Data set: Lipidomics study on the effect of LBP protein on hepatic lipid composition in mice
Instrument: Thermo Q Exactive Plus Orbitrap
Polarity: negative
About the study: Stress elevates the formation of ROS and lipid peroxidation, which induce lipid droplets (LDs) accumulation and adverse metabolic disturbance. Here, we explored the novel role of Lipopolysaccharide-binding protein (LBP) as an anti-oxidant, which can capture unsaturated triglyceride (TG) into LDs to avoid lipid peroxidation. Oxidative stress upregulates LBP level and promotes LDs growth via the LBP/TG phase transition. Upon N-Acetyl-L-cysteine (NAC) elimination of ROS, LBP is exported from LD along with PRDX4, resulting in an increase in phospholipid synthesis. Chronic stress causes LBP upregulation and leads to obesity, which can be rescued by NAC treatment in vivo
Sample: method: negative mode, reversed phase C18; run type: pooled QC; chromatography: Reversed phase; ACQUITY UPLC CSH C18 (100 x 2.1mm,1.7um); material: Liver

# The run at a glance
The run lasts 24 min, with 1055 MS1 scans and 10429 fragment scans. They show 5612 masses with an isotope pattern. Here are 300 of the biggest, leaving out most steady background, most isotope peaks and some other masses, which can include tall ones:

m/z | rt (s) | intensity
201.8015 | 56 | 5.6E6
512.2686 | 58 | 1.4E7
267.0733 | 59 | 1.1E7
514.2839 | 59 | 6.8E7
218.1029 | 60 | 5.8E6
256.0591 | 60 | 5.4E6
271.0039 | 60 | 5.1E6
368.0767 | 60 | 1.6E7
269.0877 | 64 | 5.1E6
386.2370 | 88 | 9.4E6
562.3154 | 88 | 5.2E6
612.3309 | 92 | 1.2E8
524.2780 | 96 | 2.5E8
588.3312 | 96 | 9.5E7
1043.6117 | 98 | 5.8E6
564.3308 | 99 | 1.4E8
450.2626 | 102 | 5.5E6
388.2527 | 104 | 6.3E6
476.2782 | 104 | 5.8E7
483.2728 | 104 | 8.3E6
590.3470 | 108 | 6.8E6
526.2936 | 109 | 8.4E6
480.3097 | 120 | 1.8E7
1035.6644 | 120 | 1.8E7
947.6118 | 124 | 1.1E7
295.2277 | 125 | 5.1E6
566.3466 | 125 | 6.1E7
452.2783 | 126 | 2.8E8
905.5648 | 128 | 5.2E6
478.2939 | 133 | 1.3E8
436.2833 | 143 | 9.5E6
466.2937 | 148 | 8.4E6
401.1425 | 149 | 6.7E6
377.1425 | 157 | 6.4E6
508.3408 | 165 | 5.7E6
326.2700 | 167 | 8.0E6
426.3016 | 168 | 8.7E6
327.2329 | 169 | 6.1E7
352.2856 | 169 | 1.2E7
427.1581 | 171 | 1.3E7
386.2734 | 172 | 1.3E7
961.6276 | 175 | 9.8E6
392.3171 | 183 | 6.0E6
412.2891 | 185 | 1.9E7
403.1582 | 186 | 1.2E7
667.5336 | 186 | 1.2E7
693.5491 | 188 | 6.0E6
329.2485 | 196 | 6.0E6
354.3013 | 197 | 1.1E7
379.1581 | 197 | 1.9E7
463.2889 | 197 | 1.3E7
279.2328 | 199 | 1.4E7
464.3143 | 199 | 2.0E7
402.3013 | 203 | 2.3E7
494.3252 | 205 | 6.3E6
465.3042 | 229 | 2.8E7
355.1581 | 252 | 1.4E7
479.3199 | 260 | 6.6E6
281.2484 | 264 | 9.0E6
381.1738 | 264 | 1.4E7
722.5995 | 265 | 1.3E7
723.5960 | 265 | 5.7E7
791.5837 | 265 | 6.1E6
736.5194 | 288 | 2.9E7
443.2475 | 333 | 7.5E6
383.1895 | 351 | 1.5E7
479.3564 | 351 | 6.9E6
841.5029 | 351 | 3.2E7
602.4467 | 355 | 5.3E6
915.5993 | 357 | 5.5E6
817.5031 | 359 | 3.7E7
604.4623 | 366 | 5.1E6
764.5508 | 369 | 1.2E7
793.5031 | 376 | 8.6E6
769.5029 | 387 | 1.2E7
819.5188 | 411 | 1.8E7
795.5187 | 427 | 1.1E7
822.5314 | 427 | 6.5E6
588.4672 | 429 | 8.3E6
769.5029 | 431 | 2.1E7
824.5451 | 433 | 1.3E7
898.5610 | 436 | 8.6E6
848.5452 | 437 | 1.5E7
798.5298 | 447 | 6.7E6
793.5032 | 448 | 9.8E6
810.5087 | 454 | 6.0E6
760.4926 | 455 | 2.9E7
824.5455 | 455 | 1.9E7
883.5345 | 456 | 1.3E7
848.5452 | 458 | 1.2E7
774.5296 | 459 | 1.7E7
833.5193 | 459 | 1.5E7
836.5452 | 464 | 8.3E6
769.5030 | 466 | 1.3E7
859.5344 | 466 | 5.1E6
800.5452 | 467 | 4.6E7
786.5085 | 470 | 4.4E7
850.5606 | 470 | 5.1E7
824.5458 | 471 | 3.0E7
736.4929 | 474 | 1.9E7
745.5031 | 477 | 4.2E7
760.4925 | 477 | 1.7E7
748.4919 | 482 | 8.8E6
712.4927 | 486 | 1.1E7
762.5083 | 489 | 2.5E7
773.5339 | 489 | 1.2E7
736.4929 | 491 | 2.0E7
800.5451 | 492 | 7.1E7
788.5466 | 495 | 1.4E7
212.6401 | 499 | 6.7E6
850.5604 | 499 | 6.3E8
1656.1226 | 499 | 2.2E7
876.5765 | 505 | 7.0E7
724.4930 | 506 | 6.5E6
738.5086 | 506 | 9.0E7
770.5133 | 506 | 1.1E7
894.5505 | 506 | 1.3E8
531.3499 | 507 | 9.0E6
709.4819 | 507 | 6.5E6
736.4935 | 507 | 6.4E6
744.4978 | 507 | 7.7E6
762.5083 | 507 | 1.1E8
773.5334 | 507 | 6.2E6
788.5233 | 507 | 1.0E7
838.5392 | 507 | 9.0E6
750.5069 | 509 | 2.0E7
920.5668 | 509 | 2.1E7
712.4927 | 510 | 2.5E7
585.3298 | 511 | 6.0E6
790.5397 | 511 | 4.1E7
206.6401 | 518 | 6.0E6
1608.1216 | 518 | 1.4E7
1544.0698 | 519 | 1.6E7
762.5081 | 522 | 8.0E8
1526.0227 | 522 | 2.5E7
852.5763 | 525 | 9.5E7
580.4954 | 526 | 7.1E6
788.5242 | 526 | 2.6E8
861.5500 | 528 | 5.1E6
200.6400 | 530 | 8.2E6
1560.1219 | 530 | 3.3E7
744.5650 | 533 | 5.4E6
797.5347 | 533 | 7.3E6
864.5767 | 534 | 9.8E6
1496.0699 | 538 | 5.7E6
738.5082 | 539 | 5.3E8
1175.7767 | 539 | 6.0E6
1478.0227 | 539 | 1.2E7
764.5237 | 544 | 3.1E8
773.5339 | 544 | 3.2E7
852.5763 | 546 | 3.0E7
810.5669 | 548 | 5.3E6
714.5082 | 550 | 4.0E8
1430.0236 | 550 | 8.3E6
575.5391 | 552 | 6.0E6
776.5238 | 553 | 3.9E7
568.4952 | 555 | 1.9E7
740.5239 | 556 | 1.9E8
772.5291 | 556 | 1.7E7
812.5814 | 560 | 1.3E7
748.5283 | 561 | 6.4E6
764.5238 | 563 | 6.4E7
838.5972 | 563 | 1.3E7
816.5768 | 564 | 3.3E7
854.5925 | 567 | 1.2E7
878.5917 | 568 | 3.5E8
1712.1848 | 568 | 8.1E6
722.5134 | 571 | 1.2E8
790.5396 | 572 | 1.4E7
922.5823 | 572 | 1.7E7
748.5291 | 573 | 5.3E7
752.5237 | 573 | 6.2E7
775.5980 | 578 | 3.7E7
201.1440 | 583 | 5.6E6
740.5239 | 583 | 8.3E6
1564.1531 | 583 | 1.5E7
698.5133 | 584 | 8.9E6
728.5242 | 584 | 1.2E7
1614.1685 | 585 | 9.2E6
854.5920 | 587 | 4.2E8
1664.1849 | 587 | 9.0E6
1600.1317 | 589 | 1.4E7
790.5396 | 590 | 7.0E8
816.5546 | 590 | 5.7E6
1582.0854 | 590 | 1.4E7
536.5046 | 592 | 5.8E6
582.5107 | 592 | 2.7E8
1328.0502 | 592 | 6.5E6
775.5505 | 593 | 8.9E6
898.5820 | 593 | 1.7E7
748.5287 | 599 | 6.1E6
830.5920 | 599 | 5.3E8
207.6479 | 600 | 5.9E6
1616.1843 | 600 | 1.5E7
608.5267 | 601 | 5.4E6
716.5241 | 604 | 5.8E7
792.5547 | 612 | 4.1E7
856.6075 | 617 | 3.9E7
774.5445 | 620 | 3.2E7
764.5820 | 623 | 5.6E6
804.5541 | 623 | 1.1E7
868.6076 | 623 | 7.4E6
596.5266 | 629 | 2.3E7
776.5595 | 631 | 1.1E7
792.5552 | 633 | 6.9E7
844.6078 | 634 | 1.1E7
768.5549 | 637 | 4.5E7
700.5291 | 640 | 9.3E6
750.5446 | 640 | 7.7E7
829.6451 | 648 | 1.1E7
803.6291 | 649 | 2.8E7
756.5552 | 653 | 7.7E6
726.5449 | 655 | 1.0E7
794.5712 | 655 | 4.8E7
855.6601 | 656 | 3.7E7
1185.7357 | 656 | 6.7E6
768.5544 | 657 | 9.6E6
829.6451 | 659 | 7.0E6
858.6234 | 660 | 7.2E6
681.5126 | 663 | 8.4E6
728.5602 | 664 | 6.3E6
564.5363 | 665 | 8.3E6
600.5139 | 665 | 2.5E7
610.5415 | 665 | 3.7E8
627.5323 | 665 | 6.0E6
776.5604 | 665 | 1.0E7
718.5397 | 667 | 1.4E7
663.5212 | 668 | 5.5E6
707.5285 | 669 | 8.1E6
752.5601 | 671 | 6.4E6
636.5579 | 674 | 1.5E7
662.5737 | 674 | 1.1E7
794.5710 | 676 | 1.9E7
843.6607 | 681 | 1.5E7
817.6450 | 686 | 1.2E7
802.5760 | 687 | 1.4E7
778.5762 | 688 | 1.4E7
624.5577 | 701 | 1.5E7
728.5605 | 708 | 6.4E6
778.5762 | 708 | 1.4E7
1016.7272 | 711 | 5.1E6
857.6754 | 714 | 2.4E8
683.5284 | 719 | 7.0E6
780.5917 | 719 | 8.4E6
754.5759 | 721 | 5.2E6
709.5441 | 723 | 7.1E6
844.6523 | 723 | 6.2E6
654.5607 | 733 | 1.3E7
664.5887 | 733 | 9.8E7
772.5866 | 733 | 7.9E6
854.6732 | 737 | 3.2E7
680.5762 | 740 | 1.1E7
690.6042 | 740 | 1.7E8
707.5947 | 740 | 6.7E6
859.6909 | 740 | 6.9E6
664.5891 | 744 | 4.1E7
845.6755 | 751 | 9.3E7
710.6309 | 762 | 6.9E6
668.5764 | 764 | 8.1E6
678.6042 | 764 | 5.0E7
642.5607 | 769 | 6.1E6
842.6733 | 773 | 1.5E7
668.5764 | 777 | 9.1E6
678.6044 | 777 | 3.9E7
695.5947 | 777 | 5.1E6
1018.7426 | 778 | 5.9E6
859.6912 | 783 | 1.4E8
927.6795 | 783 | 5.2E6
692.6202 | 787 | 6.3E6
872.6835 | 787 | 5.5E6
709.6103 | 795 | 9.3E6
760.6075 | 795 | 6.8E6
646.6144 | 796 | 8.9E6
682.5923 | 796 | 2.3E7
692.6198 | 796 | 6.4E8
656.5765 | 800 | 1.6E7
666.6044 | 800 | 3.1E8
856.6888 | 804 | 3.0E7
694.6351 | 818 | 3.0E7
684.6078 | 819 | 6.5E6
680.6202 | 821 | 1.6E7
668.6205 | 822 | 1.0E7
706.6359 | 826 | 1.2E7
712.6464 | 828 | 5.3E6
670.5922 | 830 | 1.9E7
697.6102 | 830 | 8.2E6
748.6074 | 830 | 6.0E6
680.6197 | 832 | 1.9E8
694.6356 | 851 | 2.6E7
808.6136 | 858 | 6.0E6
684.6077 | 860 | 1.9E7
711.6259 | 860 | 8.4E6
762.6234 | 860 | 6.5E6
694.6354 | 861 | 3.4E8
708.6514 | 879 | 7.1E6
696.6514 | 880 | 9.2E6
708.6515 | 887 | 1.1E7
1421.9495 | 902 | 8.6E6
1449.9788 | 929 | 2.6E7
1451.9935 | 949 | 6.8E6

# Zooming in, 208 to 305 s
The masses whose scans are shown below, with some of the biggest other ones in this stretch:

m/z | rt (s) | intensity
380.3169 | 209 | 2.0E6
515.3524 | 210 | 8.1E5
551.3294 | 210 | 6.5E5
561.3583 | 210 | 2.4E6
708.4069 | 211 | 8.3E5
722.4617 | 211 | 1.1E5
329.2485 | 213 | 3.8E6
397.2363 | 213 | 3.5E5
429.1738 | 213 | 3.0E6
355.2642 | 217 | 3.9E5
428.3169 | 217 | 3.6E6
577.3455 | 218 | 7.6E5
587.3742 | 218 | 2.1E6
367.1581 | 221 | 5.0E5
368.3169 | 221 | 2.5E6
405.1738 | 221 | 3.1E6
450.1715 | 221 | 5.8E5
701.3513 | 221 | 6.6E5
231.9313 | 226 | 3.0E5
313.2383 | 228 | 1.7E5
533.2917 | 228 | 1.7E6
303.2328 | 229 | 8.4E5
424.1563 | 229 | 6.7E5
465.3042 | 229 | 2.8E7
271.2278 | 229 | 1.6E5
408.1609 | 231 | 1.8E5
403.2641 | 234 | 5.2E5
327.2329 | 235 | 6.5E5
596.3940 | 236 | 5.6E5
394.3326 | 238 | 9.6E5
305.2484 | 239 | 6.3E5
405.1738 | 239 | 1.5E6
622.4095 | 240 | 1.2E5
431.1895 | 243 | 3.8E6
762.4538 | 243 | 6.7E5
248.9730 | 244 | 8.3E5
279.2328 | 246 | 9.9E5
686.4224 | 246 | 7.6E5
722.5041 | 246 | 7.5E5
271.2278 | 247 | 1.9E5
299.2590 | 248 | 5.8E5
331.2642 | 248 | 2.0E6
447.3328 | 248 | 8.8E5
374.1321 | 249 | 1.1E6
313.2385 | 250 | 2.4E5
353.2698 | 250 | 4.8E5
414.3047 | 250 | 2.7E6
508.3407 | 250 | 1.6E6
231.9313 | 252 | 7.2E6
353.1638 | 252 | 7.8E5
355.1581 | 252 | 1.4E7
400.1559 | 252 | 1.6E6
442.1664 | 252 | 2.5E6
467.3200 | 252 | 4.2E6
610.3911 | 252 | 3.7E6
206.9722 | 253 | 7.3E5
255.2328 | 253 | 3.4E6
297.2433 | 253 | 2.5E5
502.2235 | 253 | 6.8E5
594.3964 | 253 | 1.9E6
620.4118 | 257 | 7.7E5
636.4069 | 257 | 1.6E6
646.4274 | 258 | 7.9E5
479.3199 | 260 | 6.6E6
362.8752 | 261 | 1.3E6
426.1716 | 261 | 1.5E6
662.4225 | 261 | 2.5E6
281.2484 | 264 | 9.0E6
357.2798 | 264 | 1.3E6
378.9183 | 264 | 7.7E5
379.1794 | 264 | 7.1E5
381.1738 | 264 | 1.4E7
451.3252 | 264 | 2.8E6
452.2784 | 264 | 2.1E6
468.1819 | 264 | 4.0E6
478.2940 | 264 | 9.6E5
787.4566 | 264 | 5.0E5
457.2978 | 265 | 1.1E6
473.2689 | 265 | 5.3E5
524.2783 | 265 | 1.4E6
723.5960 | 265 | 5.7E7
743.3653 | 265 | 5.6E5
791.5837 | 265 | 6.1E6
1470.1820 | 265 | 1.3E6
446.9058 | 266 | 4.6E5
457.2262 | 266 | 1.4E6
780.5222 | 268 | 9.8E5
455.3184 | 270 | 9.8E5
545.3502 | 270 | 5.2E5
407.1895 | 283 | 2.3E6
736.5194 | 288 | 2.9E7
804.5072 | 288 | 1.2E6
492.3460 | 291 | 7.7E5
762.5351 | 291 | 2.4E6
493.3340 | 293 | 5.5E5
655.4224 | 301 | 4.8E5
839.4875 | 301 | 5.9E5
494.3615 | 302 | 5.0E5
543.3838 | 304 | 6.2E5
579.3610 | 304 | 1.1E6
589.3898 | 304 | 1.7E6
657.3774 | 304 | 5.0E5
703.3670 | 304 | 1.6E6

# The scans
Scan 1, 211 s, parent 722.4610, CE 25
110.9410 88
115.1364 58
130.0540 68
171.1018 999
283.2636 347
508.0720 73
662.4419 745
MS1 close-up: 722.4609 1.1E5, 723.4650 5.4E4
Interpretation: C36H69NO11P-; most likely C35H68NO9P as [M+HCOO]-. No structure assigned. Confidence 0.98. Likely class: Glycerophospholipids.
Fragment ions:
- m/z 283.2636 C18H35O2-
- m/z 171.1018 C9H15O3-

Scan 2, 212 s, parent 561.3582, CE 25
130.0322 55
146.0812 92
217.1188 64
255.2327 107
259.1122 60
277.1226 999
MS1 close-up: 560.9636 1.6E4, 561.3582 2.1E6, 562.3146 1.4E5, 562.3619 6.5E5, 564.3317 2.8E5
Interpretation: Composition C28H53N2O7S-; not identified further. Confidence 0.91.
Fragment ions:
- m/z 255.2327 C16H31O2-
- m/z 217.1188 C9H17N2O4-
- m/z 146.0812 C6H12NO3-
- m/z 130.0322 C5H8NOS-

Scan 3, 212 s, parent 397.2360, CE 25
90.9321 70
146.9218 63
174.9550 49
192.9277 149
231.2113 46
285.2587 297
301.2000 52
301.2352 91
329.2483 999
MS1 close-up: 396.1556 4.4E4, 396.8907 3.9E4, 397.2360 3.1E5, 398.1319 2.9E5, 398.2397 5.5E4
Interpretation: A weak lead: FA 22:5, C22H34O2, [M-H+HCOONa]-. Another ion of the same compound would help confirm this. Confidence 0.68.
Fragment ions:
- m/z 329.2483 C22H33O2- (loss of CHNaO2)
- m/z 285.2587 C21H33-
- m/z 231.2113 C17H27-

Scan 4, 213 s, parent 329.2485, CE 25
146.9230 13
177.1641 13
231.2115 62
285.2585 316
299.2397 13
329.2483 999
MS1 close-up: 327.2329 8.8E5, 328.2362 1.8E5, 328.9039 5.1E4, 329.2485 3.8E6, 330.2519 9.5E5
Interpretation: Comes out with scan 3, and together they fit one molecule, C22H34O2, as [M-H+HCOONa]- there and [M-H]- here. Probably FA 22:5, C22H34O2, as [M-H]-. Confidence 0.79.
Fragment ions:
- m/z 329.2483 C22H33O2- (precursor)
- m/z 285.2585 C21H33- (loss of CO2)
- m/z 231.2115 C17H27- (loss of C5H6O2)
- m/z 177.1641 C13H21-

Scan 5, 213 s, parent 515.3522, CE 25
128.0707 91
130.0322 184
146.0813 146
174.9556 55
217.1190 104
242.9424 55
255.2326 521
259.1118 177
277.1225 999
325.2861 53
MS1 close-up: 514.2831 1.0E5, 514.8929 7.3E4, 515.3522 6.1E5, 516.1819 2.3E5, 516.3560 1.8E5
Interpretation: Comes out with scan 2, and the two masses fit one molecule, C27H52N2O5S, as [M+HCOO]- there and [M-H]- here. The ion is then C27H51N2O5S-.
Fragment ions:
- m/z 325.2861 C19H37N2O2-
- m/z 255.2326 C16H31O2-
- m/z 217.1190 C9H17N2O4-
- m/z 146.0813 C6H12NO3-
- m/z 130.0322 C5H8NOS-
- m/z 128.0707 C6H10NO2-
Candidates for C27H52N2O5S [M-H]-, with the chance of each:
- 0.15 CCCCCCCCCCCCCCCC(=O)SCCNC(=O)CCNC(=O)C(O)C(C)(C)CO (in silico)
- 0.06 CCCCCCCCCCCCCCCC(=O)OC(C(=O)NCCC(=O)NCCS)C(C)(C)CO (in silico)
- 0.79 other

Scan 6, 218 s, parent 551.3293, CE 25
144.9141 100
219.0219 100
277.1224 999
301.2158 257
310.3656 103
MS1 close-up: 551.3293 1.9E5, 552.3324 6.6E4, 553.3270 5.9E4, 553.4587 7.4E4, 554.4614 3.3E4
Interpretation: Comes out with scan 5, and together they fit one molecule, C27H52N2O5S, as [M-H]- there and [M+Cl]- here. That would make the ion C27H52ClN2O5S-.
Candidates for C27H52N2O5S [M+Cl]-, with the chance of each:
- 0.15 CCCCCCCCCCCCCCCC(=O)SCCNC(=O)CCNC(=O)C(O)C(C)(C)CO (in silico)
- 0.85 other

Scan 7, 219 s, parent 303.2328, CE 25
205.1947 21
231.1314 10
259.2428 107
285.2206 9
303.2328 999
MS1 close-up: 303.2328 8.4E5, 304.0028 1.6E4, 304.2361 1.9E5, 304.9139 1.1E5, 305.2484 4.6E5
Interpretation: C20H31O2-; most likely C20H32O2 as [M-H]-. No structure assigned. This scan alone may not settle the call. Confidence 0.88.
Fragment ions:
- m/z 303.2328 C20H31O2- (precursor)
- m/z 259.2428 C19H31- (loss of CO2)

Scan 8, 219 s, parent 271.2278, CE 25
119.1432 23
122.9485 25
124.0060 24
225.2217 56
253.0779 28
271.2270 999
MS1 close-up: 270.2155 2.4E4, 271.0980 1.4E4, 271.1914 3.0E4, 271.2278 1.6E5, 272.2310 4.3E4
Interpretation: Composition C16H31O3-; not identified further.

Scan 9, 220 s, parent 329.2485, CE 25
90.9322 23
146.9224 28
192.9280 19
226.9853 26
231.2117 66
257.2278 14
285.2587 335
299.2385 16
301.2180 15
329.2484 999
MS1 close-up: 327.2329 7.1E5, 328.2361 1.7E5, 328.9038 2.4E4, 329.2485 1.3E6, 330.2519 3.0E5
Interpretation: Elutes with scan 3, and together they fit one molecule, C22H34O2, as [M-H+HCOONa]- there and [M-H]- here. Probably FA 22:5, C22H34O2, as [M-H]-. Confidence 0.79.
Fragment ions:
- m/z 329.2484 C22H33O2- (precursor)
- m/z 301.2180 C20H29O2- (loss of C2H4)
- m/z 299.2385 C21H31O- (loss of CH2O)
- m/z 285.2587 C21H33- (loss of CO2)
- m/z 257.2278 C19H29- (loss of C3H4O2)
- m/z 231.2117 C17H27- (loss of C5H6O2)

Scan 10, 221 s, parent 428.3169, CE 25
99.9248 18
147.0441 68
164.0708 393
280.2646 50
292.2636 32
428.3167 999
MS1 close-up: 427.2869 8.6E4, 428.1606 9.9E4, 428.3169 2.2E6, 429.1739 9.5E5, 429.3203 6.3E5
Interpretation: A weak lead: FA 18:1 amide of phenylalanine, C27H43NO3, [M-H]-. Confidence 0.64.
Fragment ions:
- m/z 428.3167 C27H42NO3- (precursor)
- m/z 292.2636 C19H34NO-
- m/z 280.2646 C18H34NO-
- m/z 164.0708 C9H10NO2-
- m/z 147.0441 C9H7O2-

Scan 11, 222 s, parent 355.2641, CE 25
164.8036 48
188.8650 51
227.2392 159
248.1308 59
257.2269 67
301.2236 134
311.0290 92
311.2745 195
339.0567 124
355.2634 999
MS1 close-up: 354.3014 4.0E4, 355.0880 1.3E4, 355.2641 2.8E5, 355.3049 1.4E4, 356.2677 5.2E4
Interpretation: Composition C24H35O2-; not identified further. This scan alone may not settle the call.

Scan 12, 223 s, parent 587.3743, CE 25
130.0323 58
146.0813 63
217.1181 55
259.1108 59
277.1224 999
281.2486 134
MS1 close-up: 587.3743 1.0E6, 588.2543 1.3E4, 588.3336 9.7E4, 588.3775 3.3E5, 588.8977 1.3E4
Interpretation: Best ion formula, uncertain: C30H55N2O7S-. Confidence 0.78.
Fragment ions:
- m/z 281.2486 C18H33O2-
- m/z 146.0813 C6H12NO3-
- m/z 130.0323 C5H8NOS-

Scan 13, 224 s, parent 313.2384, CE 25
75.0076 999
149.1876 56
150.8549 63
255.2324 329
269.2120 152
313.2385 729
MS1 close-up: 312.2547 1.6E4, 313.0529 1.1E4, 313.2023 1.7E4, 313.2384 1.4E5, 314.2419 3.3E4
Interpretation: Best ion formula, uncertain: C18H33O4-.

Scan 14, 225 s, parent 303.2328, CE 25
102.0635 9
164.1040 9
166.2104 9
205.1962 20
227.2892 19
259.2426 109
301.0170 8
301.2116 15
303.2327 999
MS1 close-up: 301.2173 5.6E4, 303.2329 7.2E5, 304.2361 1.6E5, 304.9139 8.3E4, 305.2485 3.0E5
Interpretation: C20H31O2-; most likely C20H32O2 as [M-H]-. No structure assigned. This scan alone may not settle the call. Confidence 0.88.
Fragment ions:
- m/z 303.2327 C20H31O2- (precursor)
- m/z 259.2426 C19H31- (loss of CO2)
- m/z 205.1962 C15H25- (loss of C5H6O2)

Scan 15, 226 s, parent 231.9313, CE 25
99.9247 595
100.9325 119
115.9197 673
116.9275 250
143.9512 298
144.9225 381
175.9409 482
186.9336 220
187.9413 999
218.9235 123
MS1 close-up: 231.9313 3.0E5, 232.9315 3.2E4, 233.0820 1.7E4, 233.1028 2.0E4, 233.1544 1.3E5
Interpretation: Likely inorganic or metal-containing ion. Confidence 0.80.

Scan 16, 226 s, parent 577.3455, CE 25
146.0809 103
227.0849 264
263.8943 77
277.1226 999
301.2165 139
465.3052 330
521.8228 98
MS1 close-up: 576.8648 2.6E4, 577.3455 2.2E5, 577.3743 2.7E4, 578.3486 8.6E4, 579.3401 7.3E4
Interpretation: C29H54ClN2O5S-; most likely C29H54N2O5S as [M+Cl]-. No structure assigned. Another ion of the same compound would help confirm this. Confidence 0.70.
Fragment ions:
- m/z 465.3052 C27H45O4S-
- m/z 301.2165 C20H29O2-

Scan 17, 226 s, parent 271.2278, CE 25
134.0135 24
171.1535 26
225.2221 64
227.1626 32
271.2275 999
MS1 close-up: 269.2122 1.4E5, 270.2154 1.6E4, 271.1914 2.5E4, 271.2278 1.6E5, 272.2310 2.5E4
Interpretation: Composition C16H31O3-; not identified further.

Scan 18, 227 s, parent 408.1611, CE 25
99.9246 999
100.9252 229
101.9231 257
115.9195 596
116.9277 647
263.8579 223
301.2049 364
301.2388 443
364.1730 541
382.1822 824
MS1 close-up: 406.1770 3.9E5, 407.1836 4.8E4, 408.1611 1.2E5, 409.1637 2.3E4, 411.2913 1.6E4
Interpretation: Likely iron adduct ion: FeC17H35NO4Cl-. Confidence 0.56.

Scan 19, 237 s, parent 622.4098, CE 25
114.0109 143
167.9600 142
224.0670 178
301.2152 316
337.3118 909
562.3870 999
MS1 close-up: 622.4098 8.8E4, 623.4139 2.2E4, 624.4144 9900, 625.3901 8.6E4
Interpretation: LPC 22:1, C30H60NO7P, [M+HCOO]-; lysophosphatidylcholine by its class-specific fragments. Double-bond position and branching are not determined.
Fragment ions:
- m/z 562.3870 C29H57NO7P- (loss of C2H4O2)
- m/z 337.3118 C22H41O2-

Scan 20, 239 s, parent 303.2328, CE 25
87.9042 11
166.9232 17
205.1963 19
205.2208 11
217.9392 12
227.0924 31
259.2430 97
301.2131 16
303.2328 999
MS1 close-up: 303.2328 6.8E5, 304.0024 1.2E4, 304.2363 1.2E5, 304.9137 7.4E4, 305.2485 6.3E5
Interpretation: A weak lead: FA 20:4, C20H32O2, [M-H]-. This scan alone may not settle the call. Confidence 0.60.
Fragment ions:
- m/z 303.2328 C20H31O2- (precursor)
- m/z 259.2430 C19H31- (loss of CO2)
- m/z 205.1963 C15H25- (loss of C5H6O2)

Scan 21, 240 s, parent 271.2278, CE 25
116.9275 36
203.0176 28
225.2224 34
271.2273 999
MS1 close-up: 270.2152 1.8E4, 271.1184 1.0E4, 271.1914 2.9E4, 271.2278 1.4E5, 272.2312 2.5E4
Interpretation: Composition C16H31O3-; not identified further.

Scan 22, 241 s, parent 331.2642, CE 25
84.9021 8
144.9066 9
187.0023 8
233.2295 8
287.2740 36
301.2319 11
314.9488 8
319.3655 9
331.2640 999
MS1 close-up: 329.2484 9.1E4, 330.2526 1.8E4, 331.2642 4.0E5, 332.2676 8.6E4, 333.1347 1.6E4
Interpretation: C22H35O2-; most likely C22H36O2 as [M-H]-. No structure assigned.

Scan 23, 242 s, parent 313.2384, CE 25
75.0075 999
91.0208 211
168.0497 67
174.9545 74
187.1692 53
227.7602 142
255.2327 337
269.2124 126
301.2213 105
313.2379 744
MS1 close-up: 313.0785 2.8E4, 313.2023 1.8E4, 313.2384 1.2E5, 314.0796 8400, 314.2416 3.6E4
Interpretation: C18H33O4-; most likely C18H34O4 as [M-H]-. No structure assigned.

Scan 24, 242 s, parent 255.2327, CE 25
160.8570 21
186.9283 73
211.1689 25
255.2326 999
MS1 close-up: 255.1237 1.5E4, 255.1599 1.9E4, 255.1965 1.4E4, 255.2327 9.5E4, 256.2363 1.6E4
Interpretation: Likely inorganic or metal-containing ion. This scan alone may not settle the call. Confidence 0.78.

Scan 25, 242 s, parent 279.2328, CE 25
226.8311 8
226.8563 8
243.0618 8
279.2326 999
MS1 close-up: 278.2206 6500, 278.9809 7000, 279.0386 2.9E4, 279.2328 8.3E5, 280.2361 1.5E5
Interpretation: Best ion formula, uncertain: C18H31O2-. Possibly formed in the source.

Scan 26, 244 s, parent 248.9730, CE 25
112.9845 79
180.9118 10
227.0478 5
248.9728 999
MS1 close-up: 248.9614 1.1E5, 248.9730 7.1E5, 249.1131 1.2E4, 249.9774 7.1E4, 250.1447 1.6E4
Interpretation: Likely inorganic or metal-containing ion. This scan alone may not settle the call. Confidence 0.78.

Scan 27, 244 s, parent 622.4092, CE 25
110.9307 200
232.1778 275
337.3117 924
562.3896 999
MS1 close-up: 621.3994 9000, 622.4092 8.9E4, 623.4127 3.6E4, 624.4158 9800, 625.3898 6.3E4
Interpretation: Best ion formula, uncertain: C31H61NO9P-.

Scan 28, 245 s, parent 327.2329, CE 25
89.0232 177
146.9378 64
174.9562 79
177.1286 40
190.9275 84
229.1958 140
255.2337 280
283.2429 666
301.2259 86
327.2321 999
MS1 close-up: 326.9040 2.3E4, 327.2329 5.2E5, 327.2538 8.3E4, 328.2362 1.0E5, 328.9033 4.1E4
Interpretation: A weak lead: FA 22:6, C22H32O2, [M-H]-. Confidence 0.55.
Fragment ions:
- m/z 327.2321 C22H31O2- (precursor)
- m/z 283.2429 C21H31- (loss of CO2)
- m/z 229.1958 C17H25- (loss of C5H6O2)
- m/z 177.1286 C12H17O-

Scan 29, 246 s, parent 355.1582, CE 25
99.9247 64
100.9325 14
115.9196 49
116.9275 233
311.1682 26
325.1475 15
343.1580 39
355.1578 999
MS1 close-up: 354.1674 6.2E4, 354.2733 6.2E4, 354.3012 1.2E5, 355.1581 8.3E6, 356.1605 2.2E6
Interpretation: Likely iron adduct ion: FeC17H31O4-. Confidence 0.54.

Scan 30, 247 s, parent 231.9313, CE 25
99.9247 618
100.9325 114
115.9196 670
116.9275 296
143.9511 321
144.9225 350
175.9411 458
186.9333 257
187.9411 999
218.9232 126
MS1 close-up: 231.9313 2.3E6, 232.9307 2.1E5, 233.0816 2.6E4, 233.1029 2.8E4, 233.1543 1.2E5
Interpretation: Likely inorganic or metal-containing ion. Confidence 0.80.

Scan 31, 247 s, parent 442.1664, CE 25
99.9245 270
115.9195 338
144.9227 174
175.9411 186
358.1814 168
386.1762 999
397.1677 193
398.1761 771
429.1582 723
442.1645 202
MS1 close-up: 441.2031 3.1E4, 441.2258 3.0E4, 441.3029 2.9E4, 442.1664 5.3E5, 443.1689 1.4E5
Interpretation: Likely iron adduct ion: FeC17H37NO6Cl-. Confidence 0.51.

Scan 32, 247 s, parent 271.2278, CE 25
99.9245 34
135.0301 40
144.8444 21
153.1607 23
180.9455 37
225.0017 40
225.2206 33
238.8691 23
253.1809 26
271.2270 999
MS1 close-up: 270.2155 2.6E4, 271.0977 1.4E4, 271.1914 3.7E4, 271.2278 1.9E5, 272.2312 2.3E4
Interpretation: Best ion formula, uncertain: C16H31O3-.

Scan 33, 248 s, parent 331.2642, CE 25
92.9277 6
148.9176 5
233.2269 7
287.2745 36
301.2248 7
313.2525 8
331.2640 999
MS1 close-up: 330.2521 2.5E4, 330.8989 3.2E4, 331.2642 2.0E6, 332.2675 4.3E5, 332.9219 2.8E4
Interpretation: Composition C22H35O2-; not identified further. Confidence 1.00. Likely class: Fatty Acyls.
Fragment ions:
- m/z 331.2640 C22H35O2- (precursor)
- m/z 313.2525 C22H33O- (loss of H2O)
- m/z 287.2745 C21H35- (loss of CO2)
- m/z 233.2269 C17H29- (loss of C5H6O2)

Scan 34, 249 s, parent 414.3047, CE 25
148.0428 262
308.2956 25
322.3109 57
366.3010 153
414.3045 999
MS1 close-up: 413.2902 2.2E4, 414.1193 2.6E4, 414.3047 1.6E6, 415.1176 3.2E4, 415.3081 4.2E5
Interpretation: [M-H]- of C23H45NO3S: N-Stearoyl Methionine, CCCCCCCCCCCCCCCCCC(=O)NC(CCSC)C(=O)O, or an isomer much like it. Confidence 0.90. Likely class: Carboxylic acids and derivatives.
Fragment ions:
- m/z 414.3045 C23H44NO3S- (precursor)
- m/z 366.3010 C22H40NO3- (loss of CH4S)
- m/z 322.3109 C21H40NO- (loss of C2H4O2S)
- m/z 308.2956 C20H38NO-
- m/z 148.0428 C5H10NO2S-

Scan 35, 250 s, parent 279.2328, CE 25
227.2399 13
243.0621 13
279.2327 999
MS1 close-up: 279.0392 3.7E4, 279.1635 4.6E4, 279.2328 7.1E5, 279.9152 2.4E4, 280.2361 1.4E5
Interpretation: Composition C18H31O2-; not identified further. Possibly formed in the source.

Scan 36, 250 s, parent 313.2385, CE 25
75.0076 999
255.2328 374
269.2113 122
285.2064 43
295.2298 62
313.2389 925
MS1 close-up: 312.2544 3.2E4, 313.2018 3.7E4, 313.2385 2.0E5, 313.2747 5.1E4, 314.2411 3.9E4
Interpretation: C18H33O4-; most likely C18H34O4 as [M-H]-. No structure assigned.

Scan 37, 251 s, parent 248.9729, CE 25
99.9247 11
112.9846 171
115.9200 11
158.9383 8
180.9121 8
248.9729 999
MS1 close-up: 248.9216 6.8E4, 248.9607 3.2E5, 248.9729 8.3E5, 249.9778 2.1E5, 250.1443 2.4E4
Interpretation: Likely inorganic or metal-containing ion. Confidence 0.80.

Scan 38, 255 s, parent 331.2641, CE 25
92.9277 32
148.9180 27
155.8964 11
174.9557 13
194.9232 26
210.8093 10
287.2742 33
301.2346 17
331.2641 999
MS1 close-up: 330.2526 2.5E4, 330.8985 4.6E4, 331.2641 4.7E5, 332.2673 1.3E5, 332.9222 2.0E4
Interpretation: C22H35O2-; most likely C22H36O2 as [M-H]-. No structure assigned.

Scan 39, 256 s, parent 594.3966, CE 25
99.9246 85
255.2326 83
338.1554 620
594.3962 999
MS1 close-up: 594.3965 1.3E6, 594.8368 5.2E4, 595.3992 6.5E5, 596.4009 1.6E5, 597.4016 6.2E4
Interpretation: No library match. Formula candidates: C30H61NO6PS-, score 0.74; C40H52NO3-, score 0.26. Assuming C30H61NO6PS-: fragments: 338.1554 C14H29NO4PS-, 255.2326 C16H31O2-.

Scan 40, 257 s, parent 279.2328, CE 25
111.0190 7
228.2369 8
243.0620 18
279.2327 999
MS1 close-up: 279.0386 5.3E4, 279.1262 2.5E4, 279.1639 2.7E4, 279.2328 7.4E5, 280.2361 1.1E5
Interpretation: Composition C18H31O2-; not identified further. Possibly formed in the source.

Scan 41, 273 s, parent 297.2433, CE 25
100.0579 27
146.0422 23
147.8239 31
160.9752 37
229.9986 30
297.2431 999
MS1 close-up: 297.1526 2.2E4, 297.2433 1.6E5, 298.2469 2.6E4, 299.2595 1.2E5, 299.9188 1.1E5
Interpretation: Best ion formula, uncertain: C18H33O3-.

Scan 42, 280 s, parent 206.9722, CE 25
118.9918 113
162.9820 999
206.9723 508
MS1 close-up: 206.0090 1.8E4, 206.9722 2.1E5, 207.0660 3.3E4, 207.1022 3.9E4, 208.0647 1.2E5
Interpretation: Likely inorganic or metal-containing ion. This scan alone may not settle the call. Confidence 0.78.

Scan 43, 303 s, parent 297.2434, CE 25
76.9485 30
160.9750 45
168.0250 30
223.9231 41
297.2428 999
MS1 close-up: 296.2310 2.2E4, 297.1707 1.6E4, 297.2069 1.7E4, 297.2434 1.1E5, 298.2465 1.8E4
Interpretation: Best ion formula, uncertain: C18H33O3-.

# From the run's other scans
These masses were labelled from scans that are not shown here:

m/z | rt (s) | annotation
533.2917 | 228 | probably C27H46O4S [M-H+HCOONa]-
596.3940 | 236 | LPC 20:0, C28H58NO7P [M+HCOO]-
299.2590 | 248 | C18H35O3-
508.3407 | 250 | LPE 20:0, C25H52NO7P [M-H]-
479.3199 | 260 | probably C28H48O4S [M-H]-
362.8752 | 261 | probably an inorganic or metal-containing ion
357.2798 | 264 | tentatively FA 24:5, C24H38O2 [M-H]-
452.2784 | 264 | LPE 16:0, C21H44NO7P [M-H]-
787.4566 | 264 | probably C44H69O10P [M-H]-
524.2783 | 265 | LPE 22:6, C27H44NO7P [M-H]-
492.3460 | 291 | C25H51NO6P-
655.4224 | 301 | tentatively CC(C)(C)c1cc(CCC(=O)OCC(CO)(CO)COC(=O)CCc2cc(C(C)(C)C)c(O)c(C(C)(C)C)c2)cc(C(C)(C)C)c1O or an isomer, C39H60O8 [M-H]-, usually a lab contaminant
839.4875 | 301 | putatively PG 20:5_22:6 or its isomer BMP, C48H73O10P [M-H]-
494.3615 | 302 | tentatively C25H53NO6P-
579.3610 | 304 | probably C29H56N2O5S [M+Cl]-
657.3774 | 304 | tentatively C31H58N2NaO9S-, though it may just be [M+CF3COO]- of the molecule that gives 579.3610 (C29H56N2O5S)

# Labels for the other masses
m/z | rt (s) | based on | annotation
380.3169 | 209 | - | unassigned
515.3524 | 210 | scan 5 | probably C27H52N2O5S [M-H]-
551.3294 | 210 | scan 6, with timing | probably [M+Cl]- of the molecule that gives 515.3524 (C27H52N2O5S)
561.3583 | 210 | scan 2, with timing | probably [M+HCOO]- of the molecule that gives 515.3524 (C27H52N2O5S)
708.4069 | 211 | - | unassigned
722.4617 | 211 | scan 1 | probably C35H68NO9P [M+HCOO]-
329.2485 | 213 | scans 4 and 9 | likely FA 22:5, C22H34O2 [M-H]-
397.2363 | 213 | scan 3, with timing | probably [M-H+HCOONa]- of the molecule that gives 329.2485 (likely FA 22:5)
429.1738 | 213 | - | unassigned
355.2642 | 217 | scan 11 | probably C24H35O2-
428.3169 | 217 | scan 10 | tentatively FA 18:1 amide of phenylalanine, C27H43NO3 [M-H]-
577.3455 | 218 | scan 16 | probably C29H54N2O5S [M+Cl]-
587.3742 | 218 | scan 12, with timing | probably [M+HCOO]- of the molecule that gives 577.3455 (C29H54N2O5S)
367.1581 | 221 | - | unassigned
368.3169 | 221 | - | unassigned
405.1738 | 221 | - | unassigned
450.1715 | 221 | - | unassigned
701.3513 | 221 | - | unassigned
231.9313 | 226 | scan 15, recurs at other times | probably an inorganic or metal-containing ion (perhaps background, or a peak's tail)
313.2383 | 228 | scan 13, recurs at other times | tentatively C18H33O4- (perhaps background, or a peak's tail)
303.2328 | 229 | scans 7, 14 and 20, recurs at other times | tentatively FA 20:4, C20H32O2 [M-H]- (perhaps background, or a peak's tail)
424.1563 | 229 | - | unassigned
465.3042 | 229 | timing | probably [M-H]- of the molecule that gives 533.2917 (C27H46O4S)
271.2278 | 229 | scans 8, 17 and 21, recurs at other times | probably C16H31O3- (perhaps background, or a peak's tail)
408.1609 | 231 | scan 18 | probably an iron adduct ion
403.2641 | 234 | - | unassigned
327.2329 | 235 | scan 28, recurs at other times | tentatively FA 22:6, C22H32O2 [M-H]- (perhaps background, or a peak's tail)
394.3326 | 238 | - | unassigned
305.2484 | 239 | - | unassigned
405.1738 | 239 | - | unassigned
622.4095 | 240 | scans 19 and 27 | LPC 22:1, C30H60NO7P [M+HCOO]-
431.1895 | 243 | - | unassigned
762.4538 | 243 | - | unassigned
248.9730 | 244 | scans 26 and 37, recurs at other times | probably an inorganic or metal-containing ion (perhaps background, or a peak's tail)
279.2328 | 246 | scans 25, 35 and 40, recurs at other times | tentatively C18H31O2- (perhaps background, or a peak's tail)
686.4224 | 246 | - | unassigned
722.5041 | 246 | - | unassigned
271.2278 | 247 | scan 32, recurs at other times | tentatively C16H31O3- (perhaps background, or a peak's tail)
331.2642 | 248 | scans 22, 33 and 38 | probably C22H36O2 [M-H]-
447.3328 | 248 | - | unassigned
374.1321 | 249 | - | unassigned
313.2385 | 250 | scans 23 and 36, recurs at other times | probably C18H34O4 [M-H]- (perhaps background, or a peak's tail)
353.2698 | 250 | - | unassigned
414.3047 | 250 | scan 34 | N-Stearoyl Methionine or an isomer, C23H45NO3S [M-H]-
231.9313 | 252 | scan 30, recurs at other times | probably an inorganic or metal-containing ion (perhaps background, or a peak's tail)
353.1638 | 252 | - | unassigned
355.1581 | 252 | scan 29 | probably an iron adduct ion
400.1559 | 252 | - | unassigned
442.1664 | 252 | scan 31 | probably an iron adduct ion
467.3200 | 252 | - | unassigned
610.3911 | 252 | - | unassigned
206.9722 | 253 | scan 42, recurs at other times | probably an inorganic or metal-containing ion (perhaps background, or a peak's tail)
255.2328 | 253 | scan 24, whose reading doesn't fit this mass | unassigned
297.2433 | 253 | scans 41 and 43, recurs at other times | tentatively C18H33O3- (perhaps background, or a peak's tail)
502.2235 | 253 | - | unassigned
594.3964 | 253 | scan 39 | unassigned
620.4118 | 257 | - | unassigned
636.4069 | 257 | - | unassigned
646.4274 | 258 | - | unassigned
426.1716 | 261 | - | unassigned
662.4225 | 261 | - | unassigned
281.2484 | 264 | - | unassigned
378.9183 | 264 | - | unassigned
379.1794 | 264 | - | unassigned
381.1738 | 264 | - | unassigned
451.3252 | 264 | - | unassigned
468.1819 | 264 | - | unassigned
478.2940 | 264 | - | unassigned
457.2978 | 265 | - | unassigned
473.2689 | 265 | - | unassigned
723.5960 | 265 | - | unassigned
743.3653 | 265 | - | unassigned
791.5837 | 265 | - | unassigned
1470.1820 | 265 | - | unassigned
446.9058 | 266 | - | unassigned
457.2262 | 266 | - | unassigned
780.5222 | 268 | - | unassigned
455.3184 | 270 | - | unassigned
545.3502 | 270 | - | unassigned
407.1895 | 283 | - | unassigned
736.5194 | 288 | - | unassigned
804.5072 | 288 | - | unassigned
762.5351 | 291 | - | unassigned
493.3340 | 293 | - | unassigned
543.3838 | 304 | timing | probably [M-H]- of the molecule that gives 579.3610 (C29H56N2O5S)
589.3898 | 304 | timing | probably [M+HCOO]- of the molecule that gives 579.3610 (C29H56N2O5S)
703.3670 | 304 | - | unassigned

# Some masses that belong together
- At 210 s, 3 masses probably come from one molecule, C27H52N2O5S: 515.3524 [M-H]-, 561.3583 [M+HCOO]- and 551.3294 [M+Cl]-.
- At 213 s, 2 masses probably come from one molecule, likely FA 22:5 (C22H34O2): 329.2485 [M-H]- and 397.2363 [M-H+HCOONa]-.
- At 218 s, 2 masses probably come from one molecule, C29H54N2O5S: 577.3455 [M+Cl]- and 587.3742 [M+HCOO]-.
- At 228 s, 2 masses probably come from one molecule, C27H46O4S: 533.2917 [M-H+HCOONa]- and 465.3042 [M-H]-.
- At 304 s, 3 masses probably come from one molecule, C29H56N2O5S: 579.3610 [M+Cl]-, 543.3838 [M-H]- and 589.3898 [M+HCOO]-.